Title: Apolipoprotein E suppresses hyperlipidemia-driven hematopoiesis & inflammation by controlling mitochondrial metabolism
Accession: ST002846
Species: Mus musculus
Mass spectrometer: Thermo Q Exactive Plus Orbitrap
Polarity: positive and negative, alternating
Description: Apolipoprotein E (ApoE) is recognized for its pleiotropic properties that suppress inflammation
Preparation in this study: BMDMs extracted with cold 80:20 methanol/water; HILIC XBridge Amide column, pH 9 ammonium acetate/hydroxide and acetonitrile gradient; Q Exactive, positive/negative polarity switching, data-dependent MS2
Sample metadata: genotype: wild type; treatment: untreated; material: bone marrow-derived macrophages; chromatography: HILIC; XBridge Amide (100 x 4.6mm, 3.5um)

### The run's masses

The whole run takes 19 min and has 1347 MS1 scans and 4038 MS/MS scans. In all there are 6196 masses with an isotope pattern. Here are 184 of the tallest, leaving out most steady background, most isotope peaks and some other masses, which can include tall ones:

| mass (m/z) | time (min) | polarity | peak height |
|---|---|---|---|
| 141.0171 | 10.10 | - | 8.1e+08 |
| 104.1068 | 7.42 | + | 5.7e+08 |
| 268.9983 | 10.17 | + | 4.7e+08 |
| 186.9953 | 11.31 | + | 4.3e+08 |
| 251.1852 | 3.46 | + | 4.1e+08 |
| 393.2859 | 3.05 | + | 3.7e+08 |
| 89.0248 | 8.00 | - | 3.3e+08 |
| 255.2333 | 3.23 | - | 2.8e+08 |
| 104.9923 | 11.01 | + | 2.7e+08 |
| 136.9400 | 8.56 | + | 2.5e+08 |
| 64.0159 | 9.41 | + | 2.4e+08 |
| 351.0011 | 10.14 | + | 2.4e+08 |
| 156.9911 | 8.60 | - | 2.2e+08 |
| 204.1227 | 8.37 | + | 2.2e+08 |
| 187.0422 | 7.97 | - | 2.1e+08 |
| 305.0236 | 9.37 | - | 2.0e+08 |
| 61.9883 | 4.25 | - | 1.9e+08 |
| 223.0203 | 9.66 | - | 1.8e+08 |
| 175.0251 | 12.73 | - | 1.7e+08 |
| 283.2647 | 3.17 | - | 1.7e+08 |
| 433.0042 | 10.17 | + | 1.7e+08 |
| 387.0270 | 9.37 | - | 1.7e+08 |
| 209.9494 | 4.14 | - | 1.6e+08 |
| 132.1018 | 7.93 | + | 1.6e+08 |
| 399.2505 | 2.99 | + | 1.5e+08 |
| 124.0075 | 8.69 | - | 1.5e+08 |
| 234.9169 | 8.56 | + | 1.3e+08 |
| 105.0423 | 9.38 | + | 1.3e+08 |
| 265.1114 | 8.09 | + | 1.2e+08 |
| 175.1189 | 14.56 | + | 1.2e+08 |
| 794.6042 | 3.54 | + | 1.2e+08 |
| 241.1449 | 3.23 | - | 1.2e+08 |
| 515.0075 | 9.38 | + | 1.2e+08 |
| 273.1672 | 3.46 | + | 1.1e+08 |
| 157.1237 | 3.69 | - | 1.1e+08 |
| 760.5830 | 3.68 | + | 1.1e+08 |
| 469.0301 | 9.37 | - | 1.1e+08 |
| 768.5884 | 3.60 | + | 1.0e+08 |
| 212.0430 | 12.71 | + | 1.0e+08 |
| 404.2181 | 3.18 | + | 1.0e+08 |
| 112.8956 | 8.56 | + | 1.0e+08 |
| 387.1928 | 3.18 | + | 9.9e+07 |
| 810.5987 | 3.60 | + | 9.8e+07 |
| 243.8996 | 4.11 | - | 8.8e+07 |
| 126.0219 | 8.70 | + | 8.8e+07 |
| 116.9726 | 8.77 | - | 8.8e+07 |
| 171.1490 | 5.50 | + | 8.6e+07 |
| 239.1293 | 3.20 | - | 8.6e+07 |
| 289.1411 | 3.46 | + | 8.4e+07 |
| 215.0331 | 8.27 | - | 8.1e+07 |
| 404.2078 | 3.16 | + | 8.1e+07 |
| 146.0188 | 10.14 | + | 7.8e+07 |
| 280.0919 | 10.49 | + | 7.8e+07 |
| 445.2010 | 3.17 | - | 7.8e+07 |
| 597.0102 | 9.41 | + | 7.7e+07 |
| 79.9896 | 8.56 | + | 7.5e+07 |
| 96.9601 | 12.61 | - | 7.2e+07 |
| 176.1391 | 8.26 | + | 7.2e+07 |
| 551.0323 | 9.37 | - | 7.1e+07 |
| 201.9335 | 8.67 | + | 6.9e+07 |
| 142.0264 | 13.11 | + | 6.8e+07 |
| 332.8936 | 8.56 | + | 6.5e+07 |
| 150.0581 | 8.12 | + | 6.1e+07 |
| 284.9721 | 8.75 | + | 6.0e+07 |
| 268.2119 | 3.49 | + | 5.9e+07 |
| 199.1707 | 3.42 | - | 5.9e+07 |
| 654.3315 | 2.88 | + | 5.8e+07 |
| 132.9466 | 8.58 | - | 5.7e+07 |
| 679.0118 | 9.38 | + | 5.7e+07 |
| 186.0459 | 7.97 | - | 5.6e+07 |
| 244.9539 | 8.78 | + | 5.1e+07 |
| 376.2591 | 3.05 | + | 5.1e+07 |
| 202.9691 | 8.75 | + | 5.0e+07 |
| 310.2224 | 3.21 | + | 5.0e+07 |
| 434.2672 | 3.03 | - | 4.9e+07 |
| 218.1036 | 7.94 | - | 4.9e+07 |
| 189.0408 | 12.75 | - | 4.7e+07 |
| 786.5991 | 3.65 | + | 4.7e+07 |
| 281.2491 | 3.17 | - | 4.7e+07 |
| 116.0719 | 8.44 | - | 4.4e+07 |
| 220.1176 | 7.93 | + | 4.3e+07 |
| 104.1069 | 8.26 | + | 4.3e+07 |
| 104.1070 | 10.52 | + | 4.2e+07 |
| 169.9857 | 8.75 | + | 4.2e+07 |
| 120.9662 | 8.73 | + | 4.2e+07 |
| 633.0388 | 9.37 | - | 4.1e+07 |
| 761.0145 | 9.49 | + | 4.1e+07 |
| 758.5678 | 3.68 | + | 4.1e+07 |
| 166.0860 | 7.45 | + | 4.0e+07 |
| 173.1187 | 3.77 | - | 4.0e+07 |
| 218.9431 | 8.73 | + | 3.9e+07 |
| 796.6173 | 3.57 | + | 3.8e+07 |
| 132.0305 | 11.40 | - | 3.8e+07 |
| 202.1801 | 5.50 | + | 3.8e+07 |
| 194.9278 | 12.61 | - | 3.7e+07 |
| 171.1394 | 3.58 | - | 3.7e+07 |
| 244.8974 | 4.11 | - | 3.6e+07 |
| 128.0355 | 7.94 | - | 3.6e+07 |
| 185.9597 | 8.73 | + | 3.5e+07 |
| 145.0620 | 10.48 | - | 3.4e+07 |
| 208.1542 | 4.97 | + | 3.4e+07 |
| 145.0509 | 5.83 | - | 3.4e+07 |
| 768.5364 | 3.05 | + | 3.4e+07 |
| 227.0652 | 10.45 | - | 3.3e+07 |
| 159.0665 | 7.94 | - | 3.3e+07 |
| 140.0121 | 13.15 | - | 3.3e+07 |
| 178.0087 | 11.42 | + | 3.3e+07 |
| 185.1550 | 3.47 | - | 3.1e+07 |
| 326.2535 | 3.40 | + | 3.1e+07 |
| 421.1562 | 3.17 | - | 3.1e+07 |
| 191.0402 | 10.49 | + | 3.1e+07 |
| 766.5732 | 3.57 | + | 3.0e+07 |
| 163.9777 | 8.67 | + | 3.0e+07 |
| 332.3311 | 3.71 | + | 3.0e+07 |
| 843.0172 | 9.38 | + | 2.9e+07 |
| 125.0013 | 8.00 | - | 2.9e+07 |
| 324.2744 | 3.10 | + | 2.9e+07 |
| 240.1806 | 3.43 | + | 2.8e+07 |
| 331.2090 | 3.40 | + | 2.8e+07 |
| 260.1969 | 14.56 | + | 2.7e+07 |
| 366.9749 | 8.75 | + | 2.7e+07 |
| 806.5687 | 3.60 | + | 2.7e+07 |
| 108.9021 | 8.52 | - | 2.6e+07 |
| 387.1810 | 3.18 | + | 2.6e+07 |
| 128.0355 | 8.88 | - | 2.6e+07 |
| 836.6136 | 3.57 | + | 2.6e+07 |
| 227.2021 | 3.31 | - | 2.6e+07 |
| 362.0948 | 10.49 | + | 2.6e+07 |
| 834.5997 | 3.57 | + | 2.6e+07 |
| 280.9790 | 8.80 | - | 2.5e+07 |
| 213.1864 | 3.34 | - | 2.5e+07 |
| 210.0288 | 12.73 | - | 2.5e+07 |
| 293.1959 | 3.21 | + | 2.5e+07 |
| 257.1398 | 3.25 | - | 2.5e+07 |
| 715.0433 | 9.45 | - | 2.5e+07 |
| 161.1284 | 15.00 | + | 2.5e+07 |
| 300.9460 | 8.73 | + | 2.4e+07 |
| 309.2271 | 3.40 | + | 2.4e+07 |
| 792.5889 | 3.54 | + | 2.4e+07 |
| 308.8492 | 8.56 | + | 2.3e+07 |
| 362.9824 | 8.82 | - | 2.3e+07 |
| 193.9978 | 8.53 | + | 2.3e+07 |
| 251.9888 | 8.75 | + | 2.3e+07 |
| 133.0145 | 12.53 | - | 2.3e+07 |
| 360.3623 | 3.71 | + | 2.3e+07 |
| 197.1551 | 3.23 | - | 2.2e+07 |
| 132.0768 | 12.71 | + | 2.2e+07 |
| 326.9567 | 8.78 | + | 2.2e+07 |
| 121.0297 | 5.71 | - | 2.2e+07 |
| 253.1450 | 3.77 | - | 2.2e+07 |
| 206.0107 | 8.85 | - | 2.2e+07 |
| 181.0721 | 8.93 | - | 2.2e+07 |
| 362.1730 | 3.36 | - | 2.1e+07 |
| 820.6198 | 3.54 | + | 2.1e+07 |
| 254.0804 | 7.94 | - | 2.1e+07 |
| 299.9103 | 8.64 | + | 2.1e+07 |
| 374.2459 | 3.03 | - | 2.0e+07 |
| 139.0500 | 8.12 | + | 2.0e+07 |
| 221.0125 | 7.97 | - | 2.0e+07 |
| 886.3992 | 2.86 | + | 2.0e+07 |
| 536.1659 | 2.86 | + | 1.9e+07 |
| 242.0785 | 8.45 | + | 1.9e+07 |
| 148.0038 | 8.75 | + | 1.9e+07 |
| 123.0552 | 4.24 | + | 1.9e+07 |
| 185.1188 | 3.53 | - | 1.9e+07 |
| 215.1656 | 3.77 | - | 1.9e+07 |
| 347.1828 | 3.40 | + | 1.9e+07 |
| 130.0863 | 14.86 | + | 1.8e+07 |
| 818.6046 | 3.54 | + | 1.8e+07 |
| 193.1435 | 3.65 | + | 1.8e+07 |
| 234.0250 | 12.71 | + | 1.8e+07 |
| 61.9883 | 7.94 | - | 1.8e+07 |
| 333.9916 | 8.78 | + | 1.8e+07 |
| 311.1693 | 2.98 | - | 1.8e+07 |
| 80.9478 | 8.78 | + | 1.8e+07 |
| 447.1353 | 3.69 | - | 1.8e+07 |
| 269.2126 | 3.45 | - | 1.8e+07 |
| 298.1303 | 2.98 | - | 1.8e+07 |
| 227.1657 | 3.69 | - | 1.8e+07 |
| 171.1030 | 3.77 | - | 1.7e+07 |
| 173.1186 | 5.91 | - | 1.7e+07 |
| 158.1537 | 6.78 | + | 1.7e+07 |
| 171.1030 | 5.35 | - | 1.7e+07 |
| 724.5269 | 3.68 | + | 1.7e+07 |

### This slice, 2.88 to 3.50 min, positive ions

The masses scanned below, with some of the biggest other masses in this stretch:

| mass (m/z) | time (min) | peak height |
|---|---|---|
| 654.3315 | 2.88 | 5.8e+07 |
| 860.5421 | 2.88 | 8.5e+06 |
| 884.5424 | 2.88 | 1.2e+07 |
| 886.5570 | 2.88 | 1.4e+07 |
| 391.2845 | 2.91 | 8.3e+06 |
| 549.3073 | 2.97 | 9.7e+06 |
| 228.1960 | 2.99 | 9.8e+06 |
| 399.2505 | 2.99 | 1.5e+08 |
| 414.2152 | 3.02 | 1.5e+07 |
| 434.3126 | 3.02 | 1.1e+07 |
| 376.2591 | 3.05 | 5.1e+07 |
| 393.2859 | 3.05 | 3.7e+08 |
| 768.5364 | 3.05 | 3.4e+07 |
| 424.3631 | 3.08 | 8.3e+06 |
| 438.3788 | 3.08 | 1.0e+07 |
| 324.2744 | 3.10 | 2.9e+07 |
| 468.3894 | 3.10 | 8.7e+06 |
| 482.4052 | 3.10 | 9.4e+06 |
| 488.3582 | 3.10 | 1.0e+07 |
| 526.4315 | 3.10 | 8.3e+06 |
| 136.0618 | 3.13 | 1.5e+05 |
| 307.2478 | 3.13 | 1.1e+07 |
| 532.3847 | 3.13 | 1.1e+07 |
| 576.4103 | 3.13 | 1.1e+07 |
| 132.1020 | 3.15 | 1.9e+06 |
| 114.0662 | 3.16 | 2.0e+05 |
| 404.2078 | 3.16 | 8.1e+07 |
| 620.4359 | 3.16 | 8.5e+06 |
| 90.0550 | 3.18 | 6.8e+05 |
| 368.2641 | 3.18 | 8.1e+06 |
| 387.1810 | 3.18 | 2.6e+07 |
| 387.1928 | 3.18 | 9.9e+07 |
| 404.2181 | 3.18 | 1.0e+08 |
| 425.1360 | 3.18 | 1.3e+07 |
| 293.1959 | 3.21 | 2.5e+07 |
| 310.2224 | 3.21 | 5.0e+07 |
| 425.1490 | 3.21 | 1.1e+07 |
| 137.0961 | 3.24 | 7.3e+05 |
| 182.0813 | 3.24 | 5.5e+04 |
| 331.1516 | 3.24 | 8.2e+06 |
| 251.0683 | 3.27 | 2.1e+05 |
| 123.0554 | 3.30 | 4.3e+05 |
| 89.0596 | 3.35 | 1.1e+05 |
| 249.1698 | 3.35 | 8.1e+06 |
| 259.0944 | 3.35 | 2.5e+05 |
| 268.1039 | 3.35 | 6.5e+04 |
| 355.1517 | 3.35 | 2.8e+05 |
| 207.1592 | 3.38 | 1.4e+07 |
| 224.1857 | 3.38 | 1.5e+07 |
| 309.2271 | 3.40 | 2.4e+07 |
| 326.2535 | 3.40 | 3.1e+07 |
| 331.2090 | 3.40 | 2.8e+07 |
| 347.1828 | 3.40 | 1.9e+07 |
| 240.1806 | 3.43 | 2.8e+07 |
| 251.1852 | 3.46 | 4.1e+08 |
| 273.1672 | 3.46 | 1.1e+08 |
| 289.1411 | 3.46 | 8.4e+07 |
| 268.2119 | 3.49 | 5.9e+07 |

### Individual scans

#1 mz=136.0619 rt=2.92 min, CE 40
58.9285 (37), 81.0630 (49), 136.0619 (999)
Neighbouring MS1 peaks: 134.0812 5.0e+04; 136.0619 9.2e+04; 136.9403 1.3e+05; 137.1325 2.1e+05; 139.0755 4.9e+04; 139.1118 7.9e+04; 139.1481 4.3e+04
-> Tentative composition C5H6N5+. Possibly formed in the source.

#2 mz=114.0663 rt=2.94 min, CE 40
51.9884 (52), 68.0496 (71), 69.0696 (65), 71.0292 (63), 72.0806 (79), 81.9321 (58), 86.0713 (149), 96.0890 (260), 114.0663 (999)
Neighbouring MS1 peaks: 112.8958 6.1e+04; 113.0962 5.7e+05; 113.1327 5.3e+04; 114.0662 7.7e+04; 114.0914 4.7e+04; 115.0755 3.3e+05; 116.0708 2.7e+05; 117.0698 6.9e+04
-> Likely formula C4H7N3O ([M+H]+, ion C4H8N3O+).

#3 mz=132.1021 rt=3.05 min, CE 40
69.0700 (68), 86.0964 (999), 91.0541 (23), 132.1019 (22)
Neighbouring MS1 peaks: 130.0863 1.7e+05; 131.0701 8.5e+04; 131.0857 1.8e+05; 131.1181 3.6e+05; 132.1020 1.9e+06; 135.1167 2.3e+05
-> Likely formula C6H13NO2 ([M+H]+, ion C6H14NO2+). Estimated probability 0.79. Likely class: Carboxylic acids and derivatives.
Candidates for C6H13NO2 [M+H]+, with the chance of each:
34% Leucine, CC(C)CC(N)C(=O)O
8% Isoleucine, CCC(C)C(N)C(=O)O
4% Norleucine, CCCCC(N)C(=O)O
54% not listed
Fragment ions:
132.1019 C6H14NO2+ (precursor)
86.0964 C5H12N+ loss of CH2O2
69.0700 C5H9+ loss of CH5NO2

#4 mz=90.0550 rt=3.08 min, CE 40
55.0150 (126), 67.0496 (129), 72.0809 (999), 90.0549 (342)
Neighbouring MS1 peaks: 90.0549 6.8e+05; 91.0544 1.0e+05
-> The ion is C3H8NO2+. Much of the strong signal is not assigned to this ion.

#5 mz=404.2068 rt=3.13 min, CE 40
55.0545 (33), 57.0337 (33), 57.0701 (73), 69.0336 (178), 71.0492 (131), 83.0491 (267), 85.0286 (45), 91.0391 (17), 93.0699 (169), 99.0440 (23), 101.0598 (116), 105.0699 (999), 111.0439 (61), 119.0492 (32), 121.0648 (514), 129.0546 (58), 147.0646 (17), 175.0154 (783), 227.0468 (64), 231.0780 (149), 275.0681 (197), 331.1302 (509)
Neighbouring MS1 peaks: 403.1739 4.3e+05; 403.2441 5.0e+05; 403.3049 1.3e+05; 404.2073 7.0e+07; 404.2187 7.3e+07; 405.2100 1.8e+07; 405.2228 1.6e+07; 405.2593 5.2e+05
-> Tentatively Cc1ccc(C2OC3COC(c4ccc(C)cc4)OC3C(C(O)CO)O2)cc1 or a related isomer (C22H26O6, [M+NH4]+). Estimated probability 0.51. The spectrum may be mixed.
Candidates for C22H26O6 [M+NH4]+, with the chance of each:
28% Cc1ccc(C2OC3COC(c4ccc(C)cc4)OC3C(C(O)CO)O2)cc1
12% Cc1ccc(C2OCC(C(O)C(O)C3COC(c4ccc(C)cc4)O3)O2)cc1
5% Cc1ccccc1C1OC2COC(c3ccccc3C)OC2C(C(O)CO)O1
5% Cc1ccccc1C1(C)OC2COC(c3ccccc3)OC2C(C(O)CO)O1
4% Cc1ccc(C2OCC(C3OC(c4ccc(C)cc4)OC3C(O)CO)O2)cc1
46% not listed
Fragment ions:
129.0546 C6H9O3+
121.0648 C8H9O+
111.0439 C6H7O2+
105.0699 C8H9+
101.0598 C5H9O2+
93.0699 C7H9+
85.0286 C4H5O2+
83.0491 C5H7O+
71.0492 C4H7O+
69.0336 C4H5O+
57.0701 C4H9+

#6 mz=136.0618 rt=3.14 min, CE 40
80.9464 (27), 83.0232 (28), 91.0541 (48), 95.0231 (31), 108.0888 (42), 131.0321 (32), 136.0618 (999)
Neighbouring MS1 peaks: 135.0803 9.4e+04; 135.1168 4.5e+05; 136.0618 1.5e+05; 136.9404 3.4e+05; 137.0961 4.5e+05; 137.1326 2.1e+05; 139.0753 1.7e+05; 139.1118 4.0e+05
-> Tentative composition C5H6N5+.

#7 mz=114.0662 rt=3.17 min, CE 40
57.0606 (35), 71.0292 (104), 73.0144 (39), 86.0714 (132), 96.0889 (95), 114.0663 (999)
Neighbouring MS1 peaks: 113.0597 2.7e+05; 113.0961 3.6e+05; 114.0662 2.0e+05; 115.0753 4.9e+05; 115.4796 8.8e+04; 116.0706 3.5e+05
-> Likely formula C4H7N3O ([M+H]+, ion C4H8N3O+).

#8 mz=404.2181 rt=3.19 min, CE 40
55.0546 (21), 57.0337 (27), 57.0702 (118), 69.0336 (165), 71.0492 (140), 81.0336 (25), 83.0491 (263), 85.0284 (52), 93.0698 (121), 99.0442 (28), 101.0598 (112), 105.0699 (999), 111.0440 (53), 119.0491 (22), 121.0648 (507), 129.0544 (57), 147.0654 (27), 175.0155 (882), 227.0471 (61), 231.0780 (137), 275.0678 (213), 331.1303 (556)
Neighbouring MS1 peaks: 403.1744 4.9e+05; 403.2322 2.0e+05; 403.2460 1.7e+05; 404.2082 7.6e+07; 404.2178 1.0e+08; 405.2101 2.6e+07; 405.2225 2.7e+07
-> Formula candidates: C19H35NO6P+ 0.08. Fragments with one fitting formula: 105.0699 C8H9+, 93.0698 C7H9+, 85.0284 C4H5O2+, 57.0702 C4H9+.

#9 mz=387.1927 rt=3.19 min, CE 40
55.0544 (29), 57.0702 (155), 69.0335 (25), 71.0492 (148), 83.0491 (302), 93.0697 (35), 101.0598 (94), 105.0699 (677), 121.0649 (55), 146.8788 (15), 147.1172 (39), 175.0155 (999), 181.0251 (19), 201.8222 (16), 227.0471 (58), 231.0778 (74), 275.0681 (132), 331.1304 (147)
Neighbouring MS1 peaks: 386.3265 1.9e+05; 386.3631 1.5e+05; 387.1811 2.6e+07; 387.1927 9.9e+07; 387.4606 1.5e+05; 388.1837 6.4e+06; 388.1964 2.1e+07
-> Formula candidates: C19H32O6P+ 0.60. If right, neutral C19H31O6P, [M+H]+. If C19H32O6P+: fragments: 331.1304 C15H24O6P+, 275.0681 C11H16O6P+, 231.0778 C10H16O4P+, 227.0471 C10H12O4P+, 175.0155 C6H8O4P+, 121.0649 C8H9O+, 105.0699 C8H9+, 101.0598 C5H9O2+, 83.0491 C5H7O+, 71.0492 C4H7O+, 57.0702 C4H9+. Neutral losses: C4H8 to 331.1304.

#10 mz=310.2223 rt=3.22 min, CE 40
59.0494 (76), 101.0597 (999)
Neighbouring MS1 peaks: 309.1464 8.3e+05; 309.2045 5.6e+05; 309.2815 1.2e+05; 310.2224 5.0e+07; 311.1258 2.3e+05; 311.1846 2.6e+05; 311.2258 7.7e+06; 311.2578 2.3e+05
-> Tentative composition C14H32NO6+. Estimated probability 0.82.
Fragment ions:
101.0597 C5H9O2+
59.0494 C3H7O+

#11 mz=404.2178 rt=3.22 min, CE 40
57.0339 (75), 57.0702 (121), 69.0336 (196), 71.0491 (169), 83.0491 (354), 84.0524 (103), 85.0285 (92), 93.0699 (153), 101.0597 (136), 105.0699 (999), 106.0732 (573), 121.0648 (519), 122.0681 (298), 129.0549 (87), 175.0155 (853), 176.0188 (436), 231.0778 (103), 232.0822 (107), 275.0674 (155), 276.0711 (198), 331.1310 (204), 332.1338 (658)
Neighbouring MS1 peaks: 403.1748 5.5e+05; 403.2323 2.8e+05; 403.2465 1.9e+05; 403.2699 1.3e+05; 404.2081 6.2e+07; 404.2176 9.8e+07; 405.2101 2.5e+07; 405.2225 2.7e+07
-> Fragments with one fitting formula: 129.0549 C6H9O3+, 105.0699 C8H9+, 93.0699 C7H9+, 85.0285 C4H5O2+, 57.0702 C4H9+, 57.0339 C3H5O+.

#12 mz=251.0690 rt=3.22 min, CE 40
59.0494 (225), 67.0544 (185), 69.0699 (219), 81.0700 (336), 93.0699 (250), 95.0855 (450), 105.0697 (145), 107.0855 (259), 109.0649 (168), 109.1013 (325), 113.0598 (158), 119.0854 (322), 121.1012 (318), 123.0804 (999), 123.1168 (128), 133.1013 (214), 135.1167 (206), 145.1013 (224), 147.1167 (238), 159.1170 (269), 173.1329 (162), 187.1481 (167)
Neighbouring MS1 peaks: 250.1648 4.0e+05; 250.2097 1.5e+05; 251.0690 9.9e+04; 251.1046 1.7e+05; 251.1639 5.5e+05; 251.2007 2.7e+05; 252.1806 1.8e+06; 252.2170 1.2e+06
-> Fragments with one fitting formula: 109.1013 C8H13+, 107.0855 C8H11+, 105.0697 C8H9+, 95.0855 C7H11+, 93.0699 C7H9+, 81.0700 C6H9+, 69.0699 C5H9+, 67.0544 C5H7+, 59.0494 C3H7O+. The spectrum may be mixed.

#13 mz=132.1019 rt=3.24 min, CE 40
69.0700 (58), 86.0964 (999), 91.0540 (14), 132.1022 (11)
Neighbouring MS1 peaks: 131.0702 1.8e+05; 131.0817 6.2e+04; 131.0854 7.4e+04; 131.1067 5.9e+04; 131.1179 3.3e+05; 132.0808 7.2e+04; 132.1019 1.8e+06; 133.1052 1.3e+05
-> Likely formula C6H13NO2 ([M+H]+, ion C6H14NO2+). Estimated probability 0.75.
Candidates for C6H13NO2 [M+H]+, with the chance of each:
30% Leucine, CC(C)CC(N)C(=O)O
6% Isoleucine, CCC(C)C(N)C(=O)O
64% not listed
Fragment ions:
132.1022 C6H14NO2+ (precursor)
86.0964 C5H12N+ loss of CH2O2
69.0700 C5H9+ loss of CH5NO2

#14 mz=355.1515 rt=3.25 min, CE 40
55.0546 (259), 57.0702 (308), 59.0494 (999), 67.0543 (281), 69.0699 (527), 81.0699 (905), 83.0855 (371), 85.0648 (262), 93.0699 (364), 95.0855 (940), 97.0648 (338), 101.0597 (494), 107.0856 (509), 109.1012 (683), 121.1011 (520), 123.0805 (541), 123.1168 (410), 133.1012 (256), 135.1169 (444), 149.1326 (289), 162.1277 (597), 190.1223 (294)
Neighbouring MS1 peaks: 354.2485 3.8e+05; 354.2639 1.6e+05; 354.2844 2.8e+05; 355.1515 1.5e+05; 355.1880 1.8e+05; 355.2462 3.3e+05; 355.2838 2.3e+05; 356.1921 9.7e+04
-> Formula candidates: C16H23N2O7+ 0.17. Fragments with one fitting formula: 162.1277 C11H16N+, 149.1326 C11H17+, 135.1169 C10H15+, 133.1012 C10H13+, 123.1168 C9H15+, 121.1011 C9H13+, 109.1012 C8H13+, 107.0856 C8H11+, 95.0855 C7H11+, 93.0699 C7H9+, 83.0855 C6H11+, 81.0699 C6H9+, 69.0699 C5H9+, 67.0543 C5H7+, 59.0494 C3H7O+, 57.0702 C4H9+, 55.0546 C4H7+. The spectrum may be mixed.

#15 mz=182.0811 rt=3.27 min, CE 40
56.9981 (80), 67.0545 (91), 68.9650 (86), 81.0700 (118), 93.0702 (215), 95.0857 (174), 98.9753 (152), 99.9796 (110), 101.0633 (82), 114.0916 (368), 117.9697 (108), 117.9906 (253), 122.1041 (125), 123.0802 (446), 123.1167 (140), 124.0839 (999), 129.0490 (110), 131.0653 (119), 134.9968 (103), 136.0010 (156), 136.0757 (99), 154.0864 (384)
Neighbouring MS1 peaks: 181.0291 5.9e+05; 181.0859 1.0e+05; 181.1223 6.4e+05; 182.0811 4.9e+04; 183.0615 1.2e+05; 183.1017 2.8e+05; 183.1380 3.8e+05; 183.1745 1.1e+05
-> Tentative composition C9H12NO3+. The spectrum may be mixed.

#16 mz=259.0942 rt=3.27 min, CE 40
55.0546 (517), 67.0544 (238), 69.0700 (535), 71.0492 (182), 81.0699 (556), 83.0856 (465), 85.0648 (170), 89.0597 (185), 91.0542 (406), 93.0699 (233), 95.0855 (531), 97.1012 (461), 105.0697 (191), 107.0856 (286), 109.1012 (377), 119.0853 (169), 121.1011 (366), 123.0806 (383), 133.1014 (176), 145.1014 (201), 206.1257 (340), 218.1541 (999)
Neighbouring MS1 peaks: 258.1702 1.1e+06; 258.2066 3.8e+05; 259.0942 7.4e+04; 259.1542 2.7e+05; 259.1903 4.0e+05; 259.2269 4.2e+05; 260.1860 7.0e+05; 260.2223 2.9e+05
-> Tentative composition C13H16NaO4+. This spectrum alone may not be enough to confirm it. Estimated probability 0.71. The spectrum may be mixed.
Fragment ions:
145.1014 C11H13+
133.1014 C10H13+
123.0806 C8H11O+
121.1011 C9H13+
119.0853 C9H11+
109.1012 C8H13+
107.0856 C8H11+
105.0697 C8H9+
97.1012 C7H13+
95.0855 C7H11+
93.0699 C7H9+
91.0542 C7H7+
89.0597 C4H9O2+
85.0648 C5H9O+
83.0856 C6H11+
81.0699 C6H9+
71.0492 C4H7O+
69.0700 C5H9+
67.0544 C5H7+
55.0546 C4H7+

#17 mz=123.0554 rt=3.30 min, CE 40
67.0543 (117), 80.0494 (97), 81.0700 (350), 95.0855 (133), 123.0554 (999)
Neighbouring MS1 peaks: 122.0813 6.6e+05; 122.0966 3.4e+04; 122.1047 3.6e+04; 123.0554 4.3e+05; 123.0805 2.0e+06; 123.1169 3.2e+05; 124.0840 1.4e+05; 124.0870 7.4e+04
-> The ion is C6H7N2O+. The spectrum may be mixed.

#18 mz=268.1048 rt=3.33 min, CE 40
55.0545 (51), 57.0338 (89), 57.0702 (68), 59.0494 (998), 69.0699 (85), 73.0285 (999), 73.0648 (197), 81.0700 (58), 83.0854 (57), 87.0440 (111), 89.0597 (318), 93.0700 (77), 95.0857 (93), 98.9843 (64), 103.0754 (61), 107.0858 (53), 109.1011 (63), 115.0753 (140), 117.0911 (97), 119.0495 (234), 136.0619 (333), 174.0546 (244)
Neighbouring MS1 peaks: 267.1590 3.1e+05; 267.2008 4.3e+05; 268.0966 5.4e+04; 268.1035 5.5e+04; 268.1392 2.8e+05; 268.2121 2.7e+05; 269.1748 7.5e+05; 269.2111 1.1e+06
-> Tentatively Adenosine, Nc1ncnc2c1ncn2C1OC(CO)C(O)C1O or a related isomer (C10H13N5O4, [M+H]+). Estimated probability 0.52. The spectrum may be mixed.
Candidates for C10H13N5O4 [M+H]+, with the chance of each:
11% Adenosine, Nc1ncnc2c1ncn2C1OC(CO)C(O)C1O
89% not listed
Fragment ions:
174.0546 C8H6N4O+•
136.0619 C5H6N5+
115.0753 C6H11O2+
103.0754 C5H11O2+
95.0857 C7H11+
93.0700 C7H9+
89.0597 C4H9O2+
87.0440 C4H7O2+
83.0854 C6H11+
81.0700 C6H9+
73.0648 C4H9O+
73.0285 C3H5O2+
69.0699 C5H9+
59.0494 C3H7O+
57.0702 C4H9+
57.0338 C3H5O+
55.0545 C4H7+

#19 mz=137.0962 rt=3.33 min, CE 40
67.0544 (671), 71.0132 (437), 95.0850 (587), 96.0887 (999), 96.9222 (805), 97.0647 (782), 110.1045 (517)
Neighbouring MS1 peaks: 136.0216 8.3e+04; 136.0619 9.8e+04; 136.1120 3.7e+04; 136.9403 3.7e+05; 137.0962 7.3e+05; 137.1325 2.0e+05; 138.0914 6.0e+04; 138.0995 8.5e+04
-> Tentative composition C9H13O+. Much of the strong signal is not assigned to this ion.

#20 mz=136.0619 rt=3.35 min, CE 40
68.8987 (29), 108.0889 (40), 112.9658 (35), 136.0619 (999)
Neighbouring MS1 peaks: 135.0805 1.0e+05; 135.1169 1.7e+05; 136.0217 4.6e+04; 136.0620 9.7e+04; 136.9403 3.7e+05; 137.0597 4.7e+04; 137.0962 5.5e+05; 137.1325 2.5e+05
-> Tentative composition C5H6N5+. Possibly formed in the source.

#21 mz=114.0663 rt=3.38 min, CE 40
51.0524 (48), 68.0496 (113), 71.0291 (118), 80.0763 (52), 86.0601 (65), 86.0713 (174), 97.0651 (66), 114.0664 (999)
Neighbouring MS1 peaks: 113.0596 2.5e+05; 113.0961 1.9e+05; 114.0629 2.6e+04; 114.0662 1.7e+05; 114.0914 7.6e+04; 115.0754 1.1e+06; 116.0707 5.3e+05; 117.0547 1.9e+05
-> The ion is C4H8N3O+.

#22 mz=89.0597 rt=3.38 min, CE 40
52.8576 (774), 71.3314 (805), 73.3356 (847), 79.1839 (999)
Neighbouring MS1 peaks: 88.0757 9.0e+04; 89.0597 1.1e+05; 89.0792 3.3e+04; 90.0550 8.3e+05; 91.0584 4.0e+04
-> Tentative composition C4H9O2+. A better scan would help confirm this. Much of the strong signal is not assigned to this ion.

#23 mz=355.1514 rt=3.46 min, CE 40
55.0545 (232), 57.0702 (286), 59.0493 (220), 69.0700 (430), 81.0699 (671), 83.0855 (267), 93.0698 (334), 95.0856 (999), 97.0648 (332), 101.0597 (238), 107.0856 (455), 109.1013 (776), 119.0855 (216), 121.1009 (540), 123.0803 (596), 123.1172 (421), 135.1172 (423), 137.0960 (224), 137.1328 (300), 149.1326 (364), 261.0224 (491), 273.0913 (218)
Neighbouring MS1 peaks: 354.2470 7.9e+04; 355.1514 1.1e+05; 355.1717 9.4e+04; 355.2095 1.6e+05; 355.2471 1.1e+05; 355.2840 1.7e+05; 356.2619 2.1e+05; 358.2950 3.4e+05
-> Fragments with one fitting formula: 149.1326 C11H17+, 137.1328 C10H17+, 135.1172 C10H15+, 123.1172 C9H15+, 121.1009 C9H13+, 119.0855 C9H11+, 109.1013 C8H13+, 107.0856 C8H11+, 95.0856 C7H11+, 93.0698 C7H9+, 83.0855 C6H11+, 81.0699 C6H9+, 69.0700 C5H9+, 59.0493 C3H7O+, 57.0702 C4H9+, 55.0545 C4H7+. The spectrum may be mixed.

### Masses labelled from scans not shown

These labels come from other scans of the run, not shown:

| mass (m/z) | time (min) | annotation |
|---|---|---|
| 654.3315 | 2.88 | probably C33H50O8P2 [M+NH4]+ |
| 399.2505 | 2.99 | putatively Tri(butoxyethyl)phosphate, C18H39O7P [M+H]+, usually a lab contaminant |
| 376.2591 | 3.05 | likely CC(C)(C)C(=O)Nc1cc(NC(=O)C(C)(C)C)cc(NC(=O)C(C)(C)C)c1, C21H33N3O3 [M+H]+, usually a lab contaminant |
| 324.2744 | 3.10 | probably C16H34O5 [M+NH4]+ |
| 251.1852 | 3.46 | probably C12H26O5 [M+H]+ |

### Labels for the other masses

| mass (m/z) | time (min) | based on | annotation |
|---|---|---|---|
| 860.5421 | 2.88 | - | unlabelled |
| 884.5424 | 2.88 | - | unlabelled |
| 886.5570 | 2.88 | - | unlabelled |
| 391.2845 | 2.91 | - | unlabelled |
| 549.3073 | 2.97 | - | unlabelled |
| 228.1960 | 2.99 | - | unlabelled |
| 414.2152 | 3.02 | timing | probably [M+K]+ of the molecule that gives 376.2591 (C21H33N3O3), usually a lab contaminant |
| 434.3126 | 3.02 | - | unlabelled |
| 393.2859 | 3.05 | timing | probably [M+NH4]+ of the molecule that gives 376.2591 (C21H33N3O3), usually a lab contaminant |
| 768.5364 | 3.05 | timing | probably [2M+NH4]+ of the molecule that gives 376.2591 (C21H33N3O3), usually a lab contaminant |
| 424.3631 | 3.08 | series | likely an ethoxylated polymer, in a series 44.026 Da apart in neutral mass |
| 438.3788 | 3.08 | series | likely an ethoxylated polymer, in a series 44.026 Da apart in neutral mass |
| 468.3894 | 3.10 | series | likely an ethoxylated polymer, in a series 44.026 Da apart in neutral mass |
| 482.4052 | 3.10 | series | likely an ethoxylated polymer, in a series 44.026 Da apart in neutral mass |
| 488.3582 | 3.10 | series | likely an ethoxylated polymer, in a series 44.026 Da apart in neutral mass |
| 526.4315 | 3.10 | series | likely an ethoxylated polymer, in a series 44.026 Da apart in neutral mass |
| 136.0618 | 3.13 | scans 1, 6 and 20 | tentatively C5H6N5+ |
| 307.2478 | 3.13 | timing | probably [M+H]+ of the molecule that gives 324.2744 (C16H34O5) |
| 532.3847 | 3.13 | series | likely an ethoxylated polymer, in a series 44.026 Da apart in neutral mass |
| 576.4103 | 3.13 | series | likely an ethoxylated polymer, in a series 44.026 Da apart in neutral mass |
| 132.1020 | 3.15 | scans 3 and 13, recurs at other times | probably C6H13NO2 [M+H]+ (perhaps background, or a peak's tail) |
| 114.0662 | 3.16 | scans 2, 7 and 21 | probably C4H7N3O [M+H]+ |
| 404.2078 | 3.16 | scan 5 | tentatively Cc1ccc(C2OC3COC(c4ccc(C)cc4)OC3C(C(O)CO)O2)cc1 or an isomer, C22H26O6 [M+NH4]+ (the spectrum may be mixed) |
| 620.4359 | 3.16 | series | likely an ethoxylated polymer, in a series 44.026 Da apart in neutral mass |
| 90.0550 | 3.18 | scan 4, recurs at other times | probably C3H8NO2+ (the spectrum may be mixed) (perhaps background, or a peak's tail) |
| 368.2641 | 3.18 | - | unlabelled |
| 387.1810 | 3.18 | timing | probably [M+H]+ of the molecule that gives 404.2078 (C22H26O6) |
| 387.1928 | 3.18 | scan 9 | unlabelled |
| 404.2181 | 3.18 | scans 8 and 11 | unlabelled |
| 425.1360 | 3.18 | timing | probably [M+K]+ of the molecule that gives 404.2078 (C22H26O6) |
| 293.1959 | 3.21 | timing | probably [M+H]+ of the molecule that gives 310.2224 (tentatively C14H28O6) |
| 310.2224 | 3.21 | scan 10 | tentatively C14H32NO6+, which with 293.1959 and 331.1516 fits [M+NH4]+ of C14H28O6 |
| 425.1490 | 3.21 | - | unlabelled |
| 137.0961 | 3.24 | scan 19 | tentatively C9H13O+ (the spectrum may be mixed) |
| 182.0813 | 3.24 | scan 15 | tentatively C9H12NO3+ (the spectrum may be mixed) |
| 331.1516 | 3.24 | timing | probably [M+K]+ of the molecule that gives 310.2224 (tentatively C14H28O6) |
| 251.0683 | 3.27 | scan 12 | unlabelled |
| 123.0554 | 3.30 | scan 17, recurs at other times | probably C6H7N2O+ (the spectrum may be mixed) (perhaps background, or a peak's tail) |
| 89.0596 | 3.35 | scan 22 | tentatively C4H9O2+ (the spectrum may be mixed) |
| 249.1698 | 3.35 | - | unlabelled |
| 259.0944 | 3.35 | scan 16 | tentatively C13H16NaO4+ (the spectrum may be mixed) |
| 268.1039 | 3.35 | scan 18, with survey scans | probably an isotope peak of 266.1058, and not the ion that its scan alone suggests |
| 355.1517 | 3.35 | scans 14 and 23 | unlabelled |
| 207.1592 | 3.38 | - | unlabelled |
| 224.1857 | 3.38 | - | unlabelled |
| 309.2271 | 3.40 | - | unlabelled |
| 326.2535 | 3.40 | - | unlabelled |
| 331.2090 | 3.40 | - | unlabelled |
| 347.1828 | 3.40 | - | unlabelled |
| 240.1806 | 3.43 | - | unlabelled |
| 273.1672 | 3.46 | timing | probably [M+Na]+ of the molecule that gives 251.1852 (C12H26O5) |
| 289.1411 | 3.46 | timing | probably [M+K]+ of the molecule that gives 251.1852 (C12H26O5) |
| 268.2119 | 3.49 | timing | probably [M+NH4]+ of the molecule that gives 251.1852 (C12H26O5) |

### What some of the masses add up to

- At 3.05 min, 4 masses probably come from one molecule, likely CC(C)(C)C(=O)Nc1cc(NC(=O)C(C)(C)C)cc(NC(=O)C(C)(C)C)c1 (C21H33N3O3), usually a lab contaminant: 376.2591 [M+H]+, 393.2859 [M+NH4]+, 414.2152 [M+K]+ and 768.5364 [2M+NH4]+.
- At 3.10 min, 2 masses probably come from one molecule, C16H34O5: 324.2744 [M+NH4]+ and 307.2478 [M+H]+.
- At 3.16 min, 3 masses probably come from one molecule, tentatively Cc1ccc(C2OC3COC(c4ccc(C)cc4)OC3C(C(O)CO)O2)cc1 or an isomer (C22H26O6): 404.2078 [M+NH4]+, 387.1810 [M+H]+ and 425.1360 [M+K]+.
- At 3.21 min, 3 masses probably come from one molecule, C14H28O6: 310.2224 [M+NH4]+, 293.1959 [M+H]+ and 331.1516 [M+K]+.
- At 3.46 min, 4 masses probably come from one molecule, C12H26O5: 251.1852 [M+H]+, 273.1672 [M+Na]+, 268.2119 [M+NH4]+ and 289.1411 [M+K]+.